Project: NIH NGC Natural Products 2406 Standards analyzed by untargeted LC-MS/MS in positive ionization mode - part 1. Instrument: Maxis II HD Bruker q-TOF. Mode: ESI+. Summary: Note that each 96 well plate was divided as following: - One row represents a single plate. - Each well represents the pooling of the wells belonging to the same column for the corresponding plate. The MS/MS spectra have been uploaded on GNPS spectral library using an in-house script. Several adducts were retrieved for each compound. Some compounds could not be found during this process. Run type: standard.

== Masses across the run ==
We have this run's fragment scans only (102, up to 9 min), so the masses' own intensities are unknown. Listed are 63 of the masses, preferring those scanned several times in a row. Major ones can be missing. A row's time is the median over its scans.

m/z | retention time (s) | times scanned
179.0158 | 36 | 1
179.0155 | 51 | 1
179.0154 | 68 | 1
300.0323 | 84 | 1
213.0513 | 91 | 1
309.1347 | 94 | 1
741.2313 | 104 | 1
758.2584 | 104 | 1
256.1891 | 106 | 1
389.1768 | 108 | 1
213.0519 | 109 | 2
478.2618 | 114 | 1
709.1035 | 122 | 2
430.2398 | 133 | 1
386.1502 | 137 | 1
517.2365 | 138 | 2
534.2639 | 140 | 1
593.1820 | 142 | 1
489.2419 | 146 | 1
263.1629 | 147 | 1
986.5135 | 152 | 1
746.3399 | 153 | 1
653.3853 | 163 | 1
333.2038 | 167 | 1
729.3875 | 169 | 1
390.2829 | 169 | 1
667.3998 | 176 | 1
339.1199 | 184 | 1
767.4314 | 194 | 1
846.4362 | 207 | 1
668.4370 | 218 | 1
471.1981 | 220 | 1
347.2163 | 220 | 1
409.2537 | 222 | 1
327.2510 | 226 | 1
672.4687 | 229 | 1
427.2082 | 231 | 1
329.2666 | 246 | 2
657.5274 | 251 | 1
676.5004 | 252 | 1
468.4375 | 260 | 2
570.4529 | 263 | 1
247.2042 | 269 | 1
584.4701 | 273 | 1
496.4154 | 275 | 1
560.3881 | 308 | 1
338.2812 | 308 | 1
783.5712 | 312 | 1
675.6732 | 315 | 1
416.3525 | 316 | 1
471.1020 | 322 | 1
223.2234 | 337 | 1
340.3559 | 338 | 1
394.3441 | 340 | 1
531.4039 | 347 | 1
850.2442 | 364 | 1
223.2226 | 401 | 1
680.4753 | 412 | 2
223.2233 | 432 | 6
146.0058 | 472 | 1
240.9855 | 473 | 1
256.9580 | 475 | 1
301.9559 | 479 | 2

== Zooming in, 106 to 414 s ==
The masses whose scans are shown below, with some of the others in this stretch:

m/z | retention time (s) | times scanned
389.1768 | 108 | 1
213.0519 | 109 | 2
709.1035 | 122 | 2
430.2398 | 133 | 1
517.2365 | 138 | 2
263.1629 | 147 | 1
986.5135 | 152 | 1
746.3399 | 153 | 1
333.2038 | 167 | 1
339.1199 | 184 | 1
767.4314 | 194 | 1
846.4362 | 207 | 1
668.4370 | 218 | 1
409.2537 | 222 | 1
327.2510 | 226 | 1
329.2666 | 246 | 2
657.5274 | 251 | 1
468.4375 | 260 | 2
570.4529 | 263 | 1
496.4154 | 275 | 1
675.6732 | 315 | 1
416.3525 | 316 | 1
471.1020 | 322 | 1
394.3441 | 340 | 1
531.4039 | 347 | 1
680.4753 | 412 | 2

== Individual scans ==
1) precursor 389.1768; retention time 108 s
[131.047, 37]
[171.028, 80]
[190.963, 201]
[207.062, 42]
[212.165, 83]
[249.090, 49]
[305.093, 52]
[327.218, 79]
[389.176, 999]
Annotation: Tentative composition C16H30NaO9+. This ion alone may not settle the call.

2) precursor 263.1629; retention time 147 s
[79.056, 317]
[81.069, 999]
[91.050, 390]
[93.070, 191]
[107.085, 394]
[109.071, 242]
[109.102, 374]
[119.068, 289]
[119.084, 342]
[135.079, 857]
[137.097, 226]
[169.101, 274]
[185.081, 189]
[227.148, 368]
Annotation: Tentative composition C16H23O3+.
Fragment ions:
- 79.056 C6H7+
- 81.069 C6H9+
- 93.070 C7H9+
- 107.085 C8H11+
- 109.102 C8H13+
- 119.084 C9H11+
- 135.079 C9H11O+
- 137.097 C9H13O+
- 169.101 C13H13+

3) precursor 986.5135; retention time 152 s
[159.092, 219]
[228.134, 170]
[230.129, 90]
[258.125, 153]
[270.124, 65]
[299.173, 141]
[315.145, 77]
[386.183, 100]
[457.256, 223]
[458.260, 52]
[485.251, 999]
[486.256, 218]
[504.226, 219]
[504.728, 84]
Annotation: The ion is C48H68N13O10+.
Fragment ions:
- 159.092 C10H11N2+
- 228.134 C10H18N3O3+

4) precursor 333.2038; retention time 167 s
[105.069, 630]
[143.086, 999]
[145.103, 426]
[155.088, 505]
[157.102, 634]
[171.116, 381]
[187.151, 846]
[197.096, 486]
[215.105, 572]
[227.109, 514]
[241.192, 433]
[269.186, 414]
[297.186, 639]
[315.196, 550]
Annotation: Ion C20H29O4+, likely [M+H]+ of C20H28O4; structure open.
Fragment ions:
- 105.069 C8H9+
- 143.086 C11H11+
- 145.103 C11H13+
- 157.102 C12H13+
- 171.116 C13H15+
- 215.105 C14H15O2+
- 297.186 C20H25O2+ (2 H2O lost)
- 315.196 C20H27O3+ (H2O lost)

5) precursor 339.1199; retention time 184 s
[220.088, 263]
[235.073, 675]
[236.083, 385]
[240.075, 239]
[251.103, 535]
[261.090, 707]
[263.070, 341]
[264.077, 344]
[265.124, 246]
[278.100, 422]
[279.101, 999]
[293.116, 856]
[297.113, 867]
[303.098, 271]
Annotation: Tentative composition C20H19O5+.
Structure candidates for C20H18O5 [M+H]+, most likely first:
- COc1cccc2c1C1Oc3ccc4c(c3C2O1)C(=O)CC(C)(O)C4: 0.20
- Methyl tanshinonate, COC(=O)C1(C)CCCc2c1ccc1c2C(=O)C(=O)c2c(C)coc2-1: 0.18
- Angucyclinone C, COc1cccc2c1COc1ccc3c(c1C2=O)C(=O)CC(C)(O)C3: 0.08
- not listed: 0.54
Fragment ions:
- 235.073 C16H11O2+
- 261.090 C18H13O2+ (C2H6O3 lost)
- 263.070 C17H11O3+ (C3H8O2 lost)
- 265.124 C18H17O2+ (C2H2O3 lost)
- 279.101 C18H15O3+ (C2H4O2 lost)
- 293.116 C19H17O3+ (CH2O2 lost)
- 297.113 C18H17O4+ (C2H2O lost)
- 303.098 C20H15O3+ (2 H2O lost)

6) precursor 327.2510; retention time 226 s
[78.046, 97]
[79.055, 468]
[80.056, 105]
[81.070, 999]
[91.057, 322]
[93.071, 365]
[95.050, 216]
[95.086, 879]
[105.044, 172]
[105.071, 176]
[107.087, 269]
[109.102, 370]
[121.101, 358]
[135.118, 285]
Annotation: Tentative composition C19H35O4+. A better scan would help confirm this.
Structure candidates for C19H34O4 [M+H]+, most likely first:
- Avocadyne Acetate, C#CCCCCCCCCCCCC(O)CC(O)COC(C)=O: 0.21
- 1,2-dihydroxyheptadec-16-yn-4-yl acetate, C#CCCCCCCCCCCCC(CC(O)CO)OC(C)=O: 0.03
- not listed: 0.76
Fragment ions:
- 79.055 C6H7+
- 81.070 C6H9+
- 93.071 C7H9+
- 95.050 C6H7O+
- 95.086 C7H11+
- 105.071 C8H9+
- 107.087 C8H11+
- 109.102 C8H13+
- 121.101 C9H13+
- 135.118 C10H15+

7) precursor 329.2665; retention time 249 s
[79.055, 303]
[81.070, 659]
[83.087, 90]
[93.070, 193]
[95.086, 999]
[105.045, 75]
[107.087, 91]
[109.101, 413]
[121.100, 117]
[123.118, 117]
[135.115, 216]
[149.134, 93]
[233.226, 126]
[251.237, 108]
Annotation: Tentatively Avocadene 1-acetate, C=CCCCCCCCCCCCC(O)CC(O)COC(C)=O or a related isomer (C19H36O4, [M+H]+). Class: Fatty Acyls.
Fragment ions:
- 79.055 C6H7+
- 81.070 C6H9+
- 83.087 C6H11+
- 93.070 C7H9+
- 95.086 C7H11+
- 107.087 C8H11+
- 109.101 C8H13+
- 121.100 C9H13+
- 123.118 C9H15+
- 135.115 C10H15+
- 149.134 C11H17+
- 233.226 C17H29+
- 251.237 C17H31O+ (C2H6O3 lost)

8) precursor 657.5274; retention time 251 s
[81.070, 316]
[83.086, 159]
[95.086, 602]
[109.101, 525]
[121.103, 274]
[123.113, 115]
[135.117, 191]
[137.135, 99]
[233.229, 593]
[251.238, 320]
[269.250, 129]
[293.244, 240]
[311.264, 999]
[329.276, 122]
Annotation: Tentative composition C38H73O8+. This ion alone may not settle the call.
Fragment ions:
- 81.070 C6H9+
- 83.086 C6H11+
- 95.086 C7H11+
- 109.101 C8H13+
- 135.117 C10H15+
- 233.229 C17H29+
- 251.238 C17H31O+
- 269.250 C17H33O2+

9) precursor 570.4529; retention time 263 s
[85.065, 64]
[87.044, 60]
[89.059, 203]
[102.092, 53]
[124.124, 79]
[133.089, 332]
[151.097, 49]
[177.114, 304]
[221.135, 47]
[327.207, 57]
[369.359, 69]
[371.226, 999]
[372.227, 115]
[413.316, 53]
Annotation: Tentative composition C29H64NO9+. A better scan would help confirm this.
Fragment ions:
- 85.065 C5H9O+
- 87.044 C4H7O2+
- 89.059 C4H9O2+
- 151.097 C6H15O4+
- 371.226 C16H35O9+

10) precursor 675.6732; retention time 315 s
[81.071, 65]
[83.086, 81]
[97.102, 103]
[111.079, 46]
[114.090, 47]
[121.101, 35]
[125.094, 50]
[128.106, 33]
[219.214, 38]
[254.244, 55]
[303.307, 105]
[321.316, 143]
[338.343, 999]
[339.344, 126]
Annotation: The ion is C44H87N2O2+. Class: Fatty Acyls.
Fragment ions:
- 81.071 C6H9+
- 83.086 C6H11+
- 97.102 C7H13+
- 111.079 C7H11O+
- 114.090 C6H12NO+
- 125.094 C8H13O+
- 303.307 C22H39+
- 321.316 C22H41O+
- 338.343 C22H44NO+

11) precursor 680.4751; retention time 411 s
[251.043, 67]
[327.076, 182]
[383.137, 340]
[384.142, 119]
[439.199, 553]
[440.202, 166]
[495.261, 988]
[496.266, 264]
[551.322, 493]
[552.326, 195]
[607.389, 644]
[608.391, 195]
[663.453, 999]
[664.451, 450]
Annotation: The ion is C42H67NO4P+. Class: Organic phosphoric acids and derivatives.
Fragment ions:
- 327.076 C18H16O4P+
- 383.137 C22H24O4P+
- 439.199 C26H32O4P+
- 495.261 C30H40O4P+
- 551.322 C34H48O4P+
- 607.389 C38H56O4P+ (C4H11N lost)
- 663.453 C42H64O4P+ (NH3 lost)
- 664.451 C41H63NO4P+ (CH4 lost)

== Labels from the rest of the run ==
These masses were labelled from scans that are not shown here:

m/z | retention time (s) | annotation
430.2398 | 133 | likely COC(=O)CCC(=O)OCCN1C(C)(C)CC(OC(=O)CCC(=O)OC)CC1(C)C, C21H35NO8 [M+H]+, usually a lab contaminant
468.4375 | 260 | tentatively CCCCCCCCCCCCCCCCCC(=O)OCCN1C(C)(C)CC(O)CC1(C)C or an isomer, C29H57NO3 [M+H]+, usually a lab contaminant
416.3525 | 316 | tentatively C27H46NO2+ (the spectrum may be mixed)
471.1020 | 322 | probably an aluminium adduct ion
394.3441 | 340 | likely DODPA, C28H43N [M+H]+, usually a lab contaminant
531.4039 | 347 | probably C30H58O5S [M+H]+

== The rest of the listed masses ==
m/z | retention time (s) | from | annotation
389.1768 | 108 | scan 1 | tentatively C16H30NaO9+
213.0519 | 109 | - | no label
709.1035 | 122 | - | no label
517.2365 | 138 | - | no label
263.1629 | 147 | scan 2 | tentatively C16H23O3+
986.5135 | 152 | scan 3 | C48H68N13O10+
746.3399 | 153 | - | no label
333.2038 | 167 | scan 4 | probably C20H28O4 [M+H]+
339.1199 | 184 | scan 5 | tentatively C20H19O5+
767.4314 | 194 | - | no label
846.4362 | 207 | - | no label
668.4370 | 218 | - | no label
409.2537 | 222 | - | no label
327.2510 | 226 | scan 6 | tentatively C19H35O4+
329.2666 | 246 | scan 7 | tentatively Avocadene 1-acetate or an isomer, C19H36O4 [M+H]+
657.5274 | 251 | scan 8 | tentatively C38H73O8+
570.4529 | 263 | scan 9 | tentatively C29H64NO9+
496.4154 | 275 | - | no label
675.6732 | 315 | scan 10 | C44H87N2O2+
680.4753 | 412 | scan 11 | C42H67NO4P+